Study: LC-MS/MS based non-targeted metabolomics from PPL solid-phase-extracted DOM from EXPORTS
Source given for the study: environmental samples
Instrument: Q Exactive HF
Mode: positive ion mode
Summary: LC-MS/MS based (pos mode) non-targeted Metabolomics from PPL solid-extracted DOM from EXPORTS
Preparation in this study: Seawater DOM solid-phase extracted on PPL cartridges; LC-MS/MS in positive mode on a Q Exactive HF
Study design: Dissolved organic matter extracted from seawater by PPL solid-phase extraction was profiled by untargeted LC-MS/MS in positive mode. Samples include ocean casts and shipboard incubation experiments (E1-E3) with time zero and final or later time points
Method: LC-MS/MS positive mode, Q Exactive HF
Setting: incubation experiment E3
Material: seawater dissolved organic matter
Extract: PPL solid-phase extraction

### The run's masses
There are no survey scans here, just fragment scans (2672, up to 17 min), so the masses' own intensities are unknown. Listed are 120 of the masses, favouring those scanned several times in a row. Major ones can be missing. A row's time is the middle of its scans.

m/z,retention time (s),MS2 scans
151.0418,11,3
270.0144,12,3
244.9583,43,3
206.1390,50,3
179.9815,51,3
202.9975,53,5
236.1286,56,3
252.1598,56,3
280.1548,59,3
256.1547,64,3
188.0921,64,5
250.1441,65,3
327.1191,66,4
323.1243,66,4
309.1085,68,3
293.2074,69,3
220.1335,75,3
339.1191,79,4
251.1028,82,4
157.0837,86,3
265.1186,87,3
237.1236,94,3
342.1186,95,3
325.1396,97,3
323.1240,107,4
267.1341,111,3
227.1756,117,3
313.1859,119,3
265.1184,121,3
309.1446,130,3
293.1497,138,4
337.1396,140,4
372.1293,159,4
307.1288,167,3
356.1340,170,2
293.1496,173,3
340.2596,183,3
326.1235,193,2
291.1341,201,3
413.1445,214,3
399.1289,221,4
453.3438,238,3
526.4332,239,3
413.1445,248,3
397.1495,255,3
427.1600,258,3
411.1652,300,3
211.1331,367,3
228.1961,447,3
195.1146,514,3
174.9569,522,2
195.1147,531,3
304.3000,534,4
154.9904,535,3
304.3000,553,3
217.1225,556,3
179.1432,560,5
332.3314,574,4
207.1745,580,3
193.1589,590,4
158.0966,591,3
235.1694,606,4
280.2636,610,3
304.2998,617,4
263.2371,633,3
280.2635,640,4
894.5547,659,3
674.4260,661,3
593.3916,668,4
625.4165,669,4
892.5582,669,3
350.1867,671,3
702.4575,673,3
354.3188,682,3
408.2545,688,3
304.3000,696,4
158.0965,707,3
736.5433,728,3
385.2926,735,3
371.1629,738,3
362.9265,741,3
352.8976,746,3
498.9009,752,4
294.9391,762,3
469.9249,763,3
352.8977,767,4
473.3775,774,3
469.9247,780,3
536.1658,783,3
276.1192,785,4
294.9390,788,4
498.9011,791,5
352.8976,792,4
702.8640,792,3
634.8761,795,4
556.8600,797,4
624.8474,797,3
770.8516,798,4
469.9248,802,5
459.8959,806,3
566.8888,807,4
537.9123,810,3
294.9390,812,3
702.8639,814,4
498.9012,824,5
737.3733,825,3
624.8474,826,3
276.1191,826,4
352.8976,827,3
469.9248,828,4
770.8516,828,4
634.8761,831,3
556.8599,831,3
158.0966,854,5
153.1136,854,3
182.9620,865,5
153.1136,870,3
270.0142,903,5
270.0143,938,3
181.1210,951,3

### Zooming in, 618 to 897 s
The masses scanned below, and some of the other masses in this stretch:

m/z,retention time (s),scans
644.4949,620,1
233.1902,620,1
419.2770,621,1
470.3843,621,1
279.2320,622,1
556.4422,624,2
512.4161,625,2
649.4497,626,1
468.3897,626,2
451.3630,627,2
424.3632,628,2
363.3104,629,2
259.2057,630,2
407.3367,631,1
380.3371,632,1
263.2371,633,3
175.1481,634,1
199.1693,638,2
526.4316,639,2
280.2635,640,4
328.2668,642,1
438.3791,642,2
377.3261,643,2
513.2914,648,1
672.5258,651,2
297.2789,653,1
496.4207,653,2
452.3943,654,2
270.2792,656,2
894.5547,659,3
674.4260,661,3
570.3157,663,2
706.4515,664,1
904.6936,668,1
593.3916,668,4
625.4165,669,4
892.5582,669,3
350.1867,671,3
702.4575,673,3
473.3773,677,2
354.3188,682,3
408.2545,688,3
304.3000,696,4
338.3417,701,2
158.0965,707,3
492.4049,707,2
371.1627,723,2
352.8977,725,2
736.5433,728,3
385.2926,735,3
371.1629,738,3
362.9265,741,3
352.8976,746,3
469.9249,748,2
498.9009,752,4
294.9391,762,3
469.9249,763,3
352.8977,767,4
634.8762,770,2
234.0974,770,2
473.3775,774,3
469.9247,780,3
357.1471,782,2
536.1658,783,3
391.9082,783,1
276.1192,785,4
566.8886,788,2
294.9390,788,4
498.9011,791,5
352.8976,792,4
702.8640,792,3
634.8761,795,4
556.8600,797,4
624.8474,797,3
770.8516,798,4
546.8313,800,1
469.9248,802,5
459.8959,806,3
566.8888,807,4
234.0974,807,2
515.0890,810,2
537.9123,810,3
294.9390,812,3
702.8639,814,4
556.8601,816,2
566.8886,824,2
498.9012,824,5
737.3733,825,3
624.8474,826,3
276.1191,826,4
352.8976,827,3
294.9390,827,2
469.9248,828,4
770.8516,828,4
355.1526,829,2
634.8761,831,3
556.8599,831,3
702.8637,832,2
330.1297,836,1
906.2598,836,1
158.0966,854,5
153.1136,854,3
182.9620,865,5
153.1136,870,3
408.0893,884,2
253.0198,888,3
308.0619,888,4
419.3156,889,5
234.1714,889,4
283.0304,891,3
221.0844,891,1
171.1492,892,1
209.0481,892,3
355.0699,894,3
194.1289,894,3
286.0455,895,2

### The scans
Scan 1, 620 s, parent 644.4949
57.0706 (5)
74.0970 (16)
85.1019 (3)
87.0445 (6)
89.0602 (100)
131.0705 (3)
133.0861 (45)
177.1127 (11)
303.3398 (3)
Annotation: Tentatively CCCCCCCCCCCCOCCOCCOCCOCCOCCOCCOCCOCCOCCOCCO or a related isomer (C32H66O11, [M+NH4]+).
Peak assignments: 177.1127 C8H17O4+ | 133.0861 C6H13O3+ | 89.0602 C4H9O2+ | 87.0445 C4H7O2+ | 57.0706 C4H9+

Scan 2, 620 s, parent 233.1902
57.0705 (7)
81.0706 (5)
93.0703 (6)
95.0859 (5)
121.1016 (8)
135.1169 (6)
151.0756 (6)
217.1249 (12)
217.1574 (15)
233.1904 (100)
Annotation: The ion is C16H25O+.
Chance of each structure for C16H24O [M+H]+: 1-(2,6,6-Trimethyl-2-cyclohexen-1-yl)-1,6-heptadien-3-one, C=CCCC(=O)C=CC1C(C)=CCCC1(C)C (24%) | CC(=O)C=CC1C2=CCCCC2CCC1(C)C (8%) | other (68%)
Peak assignments: 233.1904 precursor | 135.1169 C10H15+ | 121.1016 C9H13+ | 95.0859 C7H11+ | 93.0703 C7H9+ | 81.0706 C6H9+ | 57.0705 C4H9+

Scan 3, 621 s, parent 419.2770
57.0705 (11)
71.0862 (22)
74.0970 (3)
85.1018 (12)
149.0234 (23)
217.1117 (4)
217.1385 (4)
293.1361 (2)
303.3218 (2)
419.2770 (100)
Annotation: Low-mass fragments fit 149.0234 C8H5O3+, 85.1018 C6H13+, 74.0970 C4H12N+, 71.0862 C5H11+, 57.0705 C4H9+. Possible markers: 149.0234 (phthalate). Formula: undetermined. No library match.

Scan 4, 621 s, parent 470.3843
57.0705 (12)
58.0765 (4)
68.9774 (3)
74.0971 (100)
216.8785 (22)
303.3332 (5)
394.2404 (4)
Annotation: Ranked ion formulas (unconfirmed): C27H52NO5+, score 0.64. Top candidate: [M+H]+ of C27H51NO5. Assuming C27H52NO5+: fragment formulas: 74.0971 C4H12N+, 57.0705 C4H9+. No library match.

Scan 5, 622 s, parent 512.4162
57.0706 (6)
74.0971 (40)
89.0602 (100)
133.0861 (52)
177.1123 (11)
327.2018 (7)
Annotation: Ion formula probably C26H58NO8+.
Peak assignments: 327.2018 C14H31O8+ | 177.1123 C8H17O4+ | 133.0861 C6H13O3+ | 89.0602 C4H9O2+ | 57.0706 C4H9+

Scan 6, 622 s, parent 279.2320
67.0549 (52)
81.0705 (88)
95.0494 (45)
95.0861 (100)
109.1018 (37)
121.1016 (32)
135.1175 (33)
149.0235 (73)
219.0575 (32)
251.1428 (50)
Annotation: A weak lead: FA 18:2;O, C18H32O3, [M+H-H2O]+.
Peak assignments: 135.1175 C10H15+ | 121.1016 C9H13+ | 109.1018 C8H13+ | 95.0861 C7H11+ | 95.0494 C6H7O+ | 81.0705 C6H9+ | 67.0549 C5H7+

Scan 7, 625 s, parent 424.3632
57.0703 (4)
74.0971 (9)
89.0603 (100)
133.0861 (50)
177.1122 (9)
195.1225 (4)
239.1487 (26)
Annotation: [M+NH4]+ of C22H46O6; probably Laureth-5, CCCCCCCCCCCCOCCOCCOCCOCCOCCO or a near isomer. Likely class: Organooxygen compounds.
Chance of each structure for C22H46O6 [M+NH4]+: Laureth-5, CCCCCCCCCCCCOCCOCCOCCOCCOCCO (48%) | CCCCCCCCCCC(C)OCCOCCOCCOCCOCCO (17%) | CCCCCCCCCC(CC)OCCOCCOCCOCCOCCO (9%) | CCCCCCCC(CCCC)OCCOCCOCCOCCOCCO (4%) | other (22%)
Peak assignments: 195.1225 C8H19O5+ | 57.0703 C4H9+

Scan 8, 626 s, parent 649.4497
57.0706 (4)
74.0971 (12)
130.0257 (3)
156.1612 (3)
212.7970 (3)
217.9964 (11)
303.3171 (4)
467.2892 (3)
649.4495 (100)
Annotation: The ion is C32H66NaO11+. Another ion of the same compound would help confirm this.

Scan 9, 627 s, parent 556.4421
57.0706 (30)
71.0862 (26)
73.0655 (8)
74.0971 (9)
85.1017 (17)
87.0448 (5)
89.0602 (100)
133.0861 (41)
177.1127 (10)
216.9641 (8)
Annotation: [M+NH4]+ of C28H58O9; probably Octaethylene glycol monododecyl ether, CCCCCCCCCCCCOCCOCCOCCOCCOCCOCCOCCOCCO or a near isomer. Likely class: Organooxygen compounds.
Peak assignments: 177.1127 C8H17O4+ | 133.0861 C6H13O3+ | 89.0602 C4H9O2+ | 87.0448 C4H7O2+ | 85.1017 C6H13+ | 73.0655 C4H9O+ | 71.0862 C5H11+ | 57.0706 C4H9+

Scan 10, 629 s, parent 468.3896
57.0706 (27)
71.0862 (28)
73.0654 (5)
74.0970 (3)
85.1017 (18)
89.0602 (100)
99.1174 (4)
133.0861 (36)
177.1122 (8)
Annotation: Tentatively Hexaethylene glycol monododecyl ether, CCCCCCCCCCCCOCCOCCOCCOCCOCCOCCO or a related isomer (C24H50O7, [M+NH4]+).
Peak assignments: 85.1017 C6H13+ | 73.0654 C4H9O+ | 71.0862 C5H11+ | 57.0706 C4H9+

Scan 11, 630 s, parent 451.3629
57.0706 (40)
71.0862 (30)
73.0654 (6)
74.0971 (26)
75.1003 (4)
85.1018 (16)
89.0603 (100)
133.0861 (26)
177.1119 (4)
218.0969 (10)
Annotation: Comes out with scan 10, and together they fit one molecule, C24H50O7, as [M+NH4]+ there and [M+H]+ here. Tentatively Hexaethylene glycol monododecyl ether, CCCCCCCCCCCCOCCOCCOCCOCCOCCOCCO or a related isomer (C24H50O7, [M+H]+).
Peak assignments: 85.1018 C6H13+ | 73.0654 C4H9O+ | 71.0862 C5H11+ | 57.0706 C4H9+

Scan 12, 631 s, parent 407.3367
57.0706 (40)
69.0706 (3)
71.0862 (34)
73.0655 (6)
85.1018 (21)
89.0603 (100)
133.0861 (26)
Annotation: Appears at about the same time as scan 7, and the two masses fit one molecule, C22H46O6, as [M+NH4]+ there and [M+H]+ here. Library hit: Laureth-5; C22H46O6; [M+H]+; C(CC)CCCCCCCCCOCCOCCOCCOCCOCCO. Chain isomers are possible.
Peak assignments: 85.1018 C6H13+ | 73.0655 C4H9O+ | 71.0862 C5H11+ | 69.0706 C5H9+ | 57.0706 C4H9+

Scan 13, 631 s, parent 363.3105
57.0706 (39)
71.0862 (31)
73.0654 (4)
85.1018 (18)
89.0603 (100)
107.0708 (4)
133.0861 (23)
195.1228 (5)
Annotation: [M+H]+, C20H42O5, CCCCCCCCCCCCOCCOCCOCCOCCO, 3,6,9,12-Tetraoxatetracosan-1-ol [level 2] Chain isomers are possible.
Peak assignments: 195.1228 C8H19O5+ | 107.0708 C4H11O3+ | 85.1018 C6H13+ | 73.0654 C4H9O+ | 71.0862 C5H11+ | 57.0706 C4H9+

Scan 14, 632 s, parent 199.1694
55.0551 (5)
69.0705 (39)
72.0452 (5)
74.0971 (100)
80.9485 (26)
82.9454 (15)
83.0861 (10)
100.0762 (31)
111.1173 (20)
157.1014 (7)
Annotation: The ion is C12H23O2+. Much of the strong signal is not assigned to this ion.

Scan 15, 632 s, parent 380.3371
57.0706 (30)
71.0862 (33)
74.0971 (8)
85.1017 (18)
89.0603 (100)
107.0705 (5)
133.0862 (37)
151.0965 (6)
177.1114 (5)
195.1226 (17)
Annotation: Elutes with scan 13, and together they fit one molecule, C20H42O5, as [M+H]+ there and [M+NH4]+ here. [M+NH4]+ of C20H42O5; probably 3,6,9,12-Tetraoxatetracosan-1-ol, CCCCCCCCCCCCOCCOCCOCCOCCO or a near isomer.
Peak assignments: 195.1226 C8H19O5+ | 151.0965 C6H15O4+ | 107.0705 C4H11O3+ | 85.1017 C6H13+ | 71.0862 C5H11+ | 57.0706 C4H9+

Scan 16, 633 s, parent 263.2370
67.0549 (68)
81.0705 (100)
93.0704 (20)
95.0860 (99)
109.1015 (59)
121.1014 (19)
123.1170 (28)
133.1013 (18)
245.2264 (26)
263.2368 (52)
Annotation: The ion is C18H31O+.
Peak assignments: 263.2368 precursor | 245.2264 C18H29+ | 133.1013 C10H13+ | 123.1170 C9H15+ | 121.1014 C9H13+ | 109.1015 C8H13+ | 95.0860 C7H11+ | 93.0704 C7H9+ | 81.0705 C6H9+ | 67.0549 C5H7+

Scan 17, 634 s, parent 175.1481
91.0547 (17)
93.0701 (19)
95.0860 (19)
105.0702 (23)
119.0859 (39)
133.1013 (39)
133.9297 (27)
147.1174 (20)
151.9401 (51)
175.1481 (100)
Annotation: The ion is C13H19+.
Peak assignments: 175.1481 precursor | 147.1174 C11H15+ | 133.1013 C10H13+ | 119.0859 C9H11+ | 105.0702 C8H9+ | 95.0860 C7H11+ | 93.0701 C7H9+ | 91.0547 C7H7+

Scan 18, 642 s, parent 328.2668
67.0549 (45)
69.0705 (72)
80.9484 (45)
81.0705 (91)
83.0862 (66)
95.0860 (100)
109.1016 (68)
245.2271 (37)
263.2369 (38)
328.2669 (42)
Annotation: Low-mass fragments fit 109.1016 C8H13+, 95.0860 C7H11+, 83.0862 C6H11+, 81.0705 C6H9+, 69.0705 C5H9+, 67.0549 C5H7+. Ranked ion formulas (unconfirmed): C19H38NOS+, score 0.38. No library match.

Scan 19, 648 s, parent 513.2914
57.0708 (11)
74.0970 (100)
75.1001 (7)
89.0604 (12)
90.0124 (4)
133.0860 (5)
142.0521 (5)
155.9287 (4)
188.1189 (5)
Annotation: Low-mass fragments fit 133.0860 C6H13O3+, 89.0604 C4H9O2+, 74.0970 C4H12N+. Formula: undetermined. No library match.

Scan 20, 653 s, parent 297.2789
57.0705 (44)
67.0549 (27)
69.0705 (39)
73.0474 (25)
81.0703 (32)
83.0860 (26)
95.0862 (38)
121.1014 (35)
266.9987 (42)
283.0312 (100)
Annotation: The ion is C19H37O2+. Likely class: Fatty Acyls.
Peak assignments: 121.1014 C9H13+ | 95.0862 C7H11+ | 83.0860 C6H11+ | 81.0703 C6H9+ | 69.0705 C5H9+ | 67.0549 C5H7+ | 57.0705 C4H9+

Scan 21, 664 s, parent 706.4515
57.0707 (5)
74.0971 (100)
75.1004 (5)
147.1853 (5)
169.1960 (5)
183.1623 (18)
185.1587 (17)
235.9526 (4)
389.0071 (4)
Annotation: Low-mass fragments fit 169.1960 C12H25+, 74.0971 C4H12N+. Ranked ion formulas (unconfirmed): C32H69NO13P+, score 0.08. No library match.

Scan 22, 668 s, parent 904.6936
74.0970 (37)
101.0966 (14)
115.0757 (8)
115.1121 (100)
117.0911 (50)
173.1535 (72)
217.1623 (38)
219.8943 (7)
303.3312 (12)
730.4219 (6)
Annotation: Ion formula probably C46H98NO15+.
Peak assignments: 173.1535 C10H21O2+ | 117.0911 C6H13O2+ | 115.1121 C7H15O+ | 115.0757 C6H11O2+ | 101.0966 C6H13O+

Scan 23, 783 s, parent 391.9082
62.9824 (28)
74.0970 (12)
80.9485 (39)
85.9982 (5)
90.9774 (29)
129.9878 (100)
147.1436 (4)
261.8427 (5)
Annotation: Reads as inorganic or metal-containing ion.

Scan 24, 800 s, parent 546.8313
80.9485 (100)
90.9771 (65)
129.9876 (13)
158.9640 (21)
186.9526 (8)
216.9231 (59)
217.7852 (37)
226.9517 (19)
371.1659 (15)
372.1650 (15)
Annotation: Reads as inorganic or metal-containing ion.

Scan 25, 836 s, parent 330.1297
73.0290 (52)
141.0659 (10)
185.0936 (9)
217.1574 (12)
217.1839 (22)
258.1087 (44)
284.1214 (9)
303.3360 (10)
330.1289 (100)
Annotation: Ion formula probably C13H20N3O7+.
Peak assignments: 330.1289 precursor | 258.1087 C10H16N3O5+ | 185.0936 C8H13N2O3+ | 141.0659 C6H9N2O2+ | 73.0290 C3H5O2+

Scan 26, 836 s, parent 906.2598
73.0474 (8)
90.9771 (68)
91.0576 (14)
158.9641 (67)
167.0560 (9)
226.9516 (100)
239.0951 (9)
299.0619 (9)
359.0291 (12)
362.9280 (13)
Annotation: Reads as siloxane background ion. A better scan would help confirm this.

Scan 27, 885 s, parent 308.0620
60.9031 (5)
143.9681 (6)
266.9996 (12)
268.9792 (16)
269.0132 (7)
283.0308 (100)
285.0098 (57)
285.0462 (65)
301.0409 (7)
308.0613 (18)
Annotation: Reads as metal adduct ion.

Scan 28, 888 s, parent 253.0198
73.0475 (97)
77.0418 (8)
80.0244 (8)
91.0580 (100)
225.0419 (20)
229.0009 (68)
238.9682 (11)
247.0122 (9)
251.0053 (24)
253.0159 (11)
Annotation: Probably not a sample metabolite as such: iron adduct ion, FeC7H17O4S+.

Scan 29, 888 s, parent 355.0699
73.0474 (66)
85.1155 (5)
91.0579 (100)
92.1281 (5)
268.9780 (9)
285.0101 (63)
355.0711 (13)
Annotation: Reads as siloxane background ion.

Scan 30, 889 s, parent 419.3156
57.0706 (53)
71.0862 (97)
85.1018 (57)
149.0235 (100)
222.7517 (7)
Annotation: Likely formula C26H42O4 ([M+H]+, ion C26H43O4+).
Peak assignments: 149.0235 C8H5O3+ | 85.1018 C6H13+ | 71.0862 C5H11+ | 57.0706 C4H9+

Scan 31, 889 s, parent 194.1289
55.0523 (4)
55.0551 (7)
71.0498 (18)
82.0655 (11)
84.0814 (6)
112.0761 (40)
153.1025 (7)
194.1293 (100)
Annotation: Likely formula C10H15N3O ([M+H]+, ion C10H16N3O+).
Peak assignments: 194.1293 precursor | 153.1025 C8H13N2O+ | 112.0761 C6H10NO+ | 84.0814 C5H10N+ | 82.0655 C5H8N+ | 71.0498 C4H7O+ | 55.0551 C4H7+

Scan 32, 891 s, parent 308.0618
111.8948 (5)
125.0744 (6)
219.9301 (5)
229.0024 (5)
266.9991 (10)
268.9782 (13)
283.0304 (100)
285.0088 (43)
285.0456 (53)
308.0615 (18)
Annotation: Reads as metal adduct ion.

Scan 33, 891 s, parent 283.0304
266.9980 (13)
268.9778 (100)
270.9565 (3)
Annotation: Reads as inorganic or metal-containing ion.

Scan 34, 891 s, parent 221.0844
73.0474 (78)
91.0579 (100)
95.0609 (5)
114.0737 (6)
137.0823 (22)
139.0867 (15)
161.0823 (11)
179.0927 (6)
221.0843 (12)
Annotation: Reads as metal adduct ion.

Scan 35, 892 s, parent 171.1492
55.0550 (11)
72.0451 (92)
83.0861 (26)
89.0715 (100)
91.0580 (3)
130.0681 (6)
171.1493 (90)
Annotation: Likely formula C9H18N2O ([M+H]+, ion C9H19N2O+).
Chance of each structure for C9H18N2O [M+H]+: 3-Cyclohexyl-1,1-dimethylurea, CN(C)C(=O)NC1CCCCC1 (14%) | other (86%)
Peak assignments: 171.1493 precursor | 89.0715 C3H9N2O+ | 83.0861 C6H11+ | 72.0451 C3H6NO+ | 55.0550 C4H7+

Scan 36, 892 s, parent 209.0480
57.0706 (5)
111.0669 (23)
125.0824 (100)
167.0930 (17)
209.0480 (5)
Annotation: Low-mass fragments fit 111.0669 C4H7N4+, 57.0706 C4H9+. Formula: undetermined. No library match.

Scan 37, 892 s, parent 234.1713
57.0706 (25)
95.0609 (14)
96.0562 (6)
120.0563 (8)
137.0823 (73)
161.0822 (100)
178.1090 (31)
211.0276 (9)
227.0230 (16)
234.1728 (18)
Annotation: Likely formula C12H19N5 ([M+H]+, ion C12H20N5+).
Peak assignments: 234.1728 precursor | 178.1090 C8H12N5+ | 161.0822 C8H9N4+ | 137.0823 C6H9N4+ | 120.0563 C6H6N3+ | 96.0562 C4H6N3+ | 95.0609 C5H7N2+ | 57.0706 C4H9+

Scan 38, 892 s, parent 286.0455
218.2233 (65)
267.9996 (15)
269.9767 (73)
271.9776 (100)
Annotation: Reads as inorganic or metal-containing ion.

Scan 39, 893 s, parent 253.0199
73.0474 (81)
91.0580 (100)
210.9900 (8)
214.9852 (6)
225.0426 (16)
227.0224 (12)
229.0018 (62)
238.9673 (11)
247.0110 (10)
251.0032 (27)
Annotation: Probably not a sample metabolite as such: iron adduct ion, FeC7H17O4S+.

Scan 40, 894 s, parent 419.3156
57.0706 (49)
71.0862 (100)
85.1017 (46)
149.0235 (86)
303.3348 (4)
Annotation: Likely formula C26H42O4 ([M+H]+, ion C26H43O4+). Likely class: Benzene and substituted derivatives.
Peak assignments: 149.0235 C8H5O3+ | 85.1017 C6H13+ | 71.0862 C5H11+ | 57.0706 C4H9+

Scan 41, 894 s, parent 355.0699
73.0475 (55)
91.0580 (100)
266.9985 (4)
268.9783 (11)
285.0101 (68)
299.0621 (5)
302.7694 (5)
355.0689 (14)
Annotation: Reads as siloxane background ion.

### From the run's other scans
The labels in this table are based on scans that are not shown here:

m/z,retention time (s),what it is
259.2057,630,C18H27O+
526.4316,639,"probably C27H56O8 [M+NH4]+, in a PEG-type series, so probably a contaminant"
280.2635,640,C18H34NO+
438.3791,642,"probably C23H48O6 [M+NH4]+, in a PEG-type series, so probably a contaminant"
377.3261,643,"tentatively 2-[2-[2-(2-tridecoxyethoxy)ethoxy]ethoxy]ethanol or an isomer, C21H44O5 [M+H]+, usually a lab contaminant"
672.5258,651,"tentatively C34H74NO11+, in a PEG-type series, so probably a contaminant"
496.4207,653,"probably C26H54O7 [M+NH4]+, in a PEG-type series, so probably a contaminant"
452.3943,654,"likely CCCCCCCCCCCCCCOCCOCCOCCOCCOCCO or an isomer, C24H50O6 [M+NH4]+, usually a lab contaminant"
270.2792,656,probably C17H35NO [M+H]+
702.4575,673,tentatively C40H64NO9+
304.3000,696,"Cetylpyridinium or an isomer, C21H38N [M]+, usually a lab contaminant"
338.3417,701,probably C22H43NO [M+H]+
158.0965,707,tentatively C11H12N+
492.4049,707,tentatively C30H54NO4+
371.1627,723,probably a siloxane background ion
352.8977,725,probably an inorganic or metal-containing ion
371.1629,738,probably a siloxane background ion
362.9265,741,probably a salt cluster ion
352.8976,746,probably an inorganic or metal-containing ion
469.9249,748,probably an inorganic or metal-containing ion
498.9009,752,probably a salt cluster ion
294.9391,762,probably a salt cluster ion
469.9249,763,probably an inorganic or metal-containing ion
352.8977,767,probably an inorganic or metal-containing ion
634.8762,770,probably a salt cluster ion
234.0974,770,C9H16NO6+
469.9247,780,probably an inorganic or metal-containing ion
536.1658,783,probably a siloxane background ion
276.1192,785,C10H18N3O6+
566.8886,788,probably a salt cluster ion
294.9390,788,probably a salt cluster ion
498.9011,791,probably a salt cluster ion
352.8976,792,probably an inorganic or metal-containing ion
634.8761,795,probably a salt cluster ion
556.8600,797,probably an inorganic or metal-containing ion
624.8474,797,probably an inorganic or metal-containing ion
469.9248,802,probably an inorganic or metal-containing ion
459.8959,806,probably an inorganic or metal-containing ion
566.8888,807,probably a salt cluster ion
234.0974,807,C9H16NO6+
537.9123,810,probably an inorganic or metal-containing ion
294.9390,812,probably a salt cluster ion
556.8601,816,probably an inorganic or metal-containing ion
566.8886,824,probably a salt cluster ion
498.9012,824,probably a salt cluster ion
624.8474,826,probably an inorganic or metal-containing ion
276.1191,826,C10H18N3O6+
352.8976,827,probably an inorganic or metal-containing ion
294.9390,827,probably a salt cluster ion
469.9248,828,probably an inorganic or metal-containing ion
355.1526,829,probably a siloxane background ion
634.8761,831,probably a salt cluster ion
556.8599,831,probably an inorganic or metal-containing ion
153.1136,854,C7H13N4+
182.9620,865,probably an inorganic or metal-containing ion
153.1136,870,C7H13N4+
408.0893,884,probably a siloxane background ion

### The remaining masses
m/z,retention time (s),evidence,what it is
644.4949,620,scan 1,"tentatively CCCCCCCCCCCCOCCOCCOCCOCCOCCOCCOCCOCCOCCOCCO or an isomer, C32H66O11 [M+NH4]+, usually a lab contaminant"
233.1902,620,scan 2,C16H25O+
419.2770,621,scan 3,no label
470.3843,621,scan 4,no label
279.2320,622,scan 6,"tentatively FA 18:2;O, C18H32O3 [M+H-H2O]+"
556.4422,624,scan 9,"likely Octaethylene glycol monododecyl ether or an isomer, C28H58O9 [M+NH4]+, usually a lab contaminant"
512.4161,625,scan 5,"tentatively C26H58NO8+, in a PEG-type series, so probably a contaminant"
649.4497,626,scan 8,probably C32H66NaO11+
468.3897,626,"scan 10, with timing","probably [M+NH4]+ of the molecule that gives 451.3630 (tentatively Hexaethylene glycol monododecyl ether or an isomer), usually a lab contaminant"
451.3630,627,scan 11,"tentatively Hexaethylene glycol monododecyl ether or an isomer, C24H50O7 [M+H]+, usually a lab contaminant"
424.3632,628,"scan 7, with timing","probably [M+NH4]+ of the molecule that gives 407.3367 (putatively Laureth-5 or an isomer), usually a lab contaminant"
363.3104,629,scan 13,"putatively 3,6,9,12-Tetraoxatetracosan-1-ol or an isomer, C20H42O5 [M+H]+, usually a lab contaminant"
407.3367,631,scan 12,"putatively Laureth-5 or an isomer, C22H46O6 [M+H]+, usually a lab contaminant"
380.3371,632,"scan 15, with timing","probably [M+NH4]+ of the molecule that gives 363.3104 (putatively 3,6,9,12-Tetraoxatetracosan-1-ol or an isomer), usually a lab contaminant"
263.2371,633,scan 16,C18H31O+
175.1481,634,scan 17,C13H19+
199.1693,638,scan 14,probably C12H23O2+ (the spectrum may be mixed)
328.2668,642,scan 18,no label
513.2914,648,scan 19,no label
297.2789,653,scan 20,C19H37O2+
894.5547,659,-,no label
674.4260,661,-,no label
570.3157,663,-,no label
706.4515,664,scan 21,no label
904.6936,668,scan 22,tentatively C46H98NO15+
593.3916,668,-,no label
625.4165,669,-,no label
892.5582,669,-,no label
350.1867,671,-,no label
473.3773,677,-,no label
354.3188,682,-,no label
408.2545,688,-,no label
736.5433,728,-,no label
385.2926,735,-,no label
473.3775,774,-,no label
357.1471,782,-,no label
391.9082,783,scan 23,probably an inorganic or metal-containing ion
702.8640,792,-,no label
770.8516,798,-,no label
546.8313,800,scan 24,probably an inorganic or metal-containing ion
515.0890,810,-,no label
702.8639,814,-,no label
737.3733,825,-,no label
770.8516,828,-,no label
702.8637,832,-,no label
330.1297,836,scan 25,tentatively C13H20N3O7+
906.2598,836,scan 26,probably a siloxane background ion
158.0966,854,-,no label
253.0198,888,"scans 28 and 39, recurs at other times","probably an iron adduct ion (perhaps background, or a peak's tail)"
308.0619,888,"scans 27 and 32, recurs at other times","probably a metal adduct ion (perhaps background, or a peak's tail)"
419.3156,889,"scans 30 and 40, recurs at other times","probably C26H42O4 [M+H]+ (perhaps background, or a peak's tail)"
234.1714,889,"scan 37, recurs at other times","probably C12H19N5 [M+H]+ (perhaps background, or a peak's tail)"
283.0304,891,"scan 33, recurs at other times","probably an inorganic or metal-containing ion (perhaps background, or a peak's tail)"
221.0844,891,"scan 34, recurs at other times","probably a metal adduct ion (perhaps background, or a peak's tail)"
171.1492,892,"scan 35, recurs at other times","probably C9H18N2O [M+H]+ (perhaps background, or a peak's tail)"
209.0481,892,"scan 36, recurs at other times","no label (perhaps background, or a peak's tail)"
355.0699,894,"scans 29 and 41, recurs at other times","probably a siloxane background ion (perhaps background, or a peak's tail)"
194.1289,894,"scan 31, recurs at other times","probably C10H15N3O [M+H]+ (perhaps background, or a peak's tail)"
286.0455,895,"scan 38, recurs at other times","probably an inorganic or metal-containing ion (perhaps background, or a peak's tail)"

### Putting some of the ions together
- At 627 s, 2 masses probably come from one molecule, tentatively Hexaethylene glycol monododecyl ether or an isomer (C24H50O7), usually a lab contaminant: 451.3630 [M+H]+ and 468.3897 [M+NH4]+.
- At 629 s, 2 masses probably come from one molecule, putatively 3,6,9,12-Tetraoxatetracosan-1-ol or an isomer (C20H42O5), usually a lab contaminant: 363.3104 [M+H]+ and 380.3371 [M+NH4]+.
- At 631 s, 2 masses probably come from one molecule, putatively Laureth-5 or an isomer (C22H46O6), usually a lab contaminant: 407.3367 [M+H]+ and 424.3632 [M+NH4]+.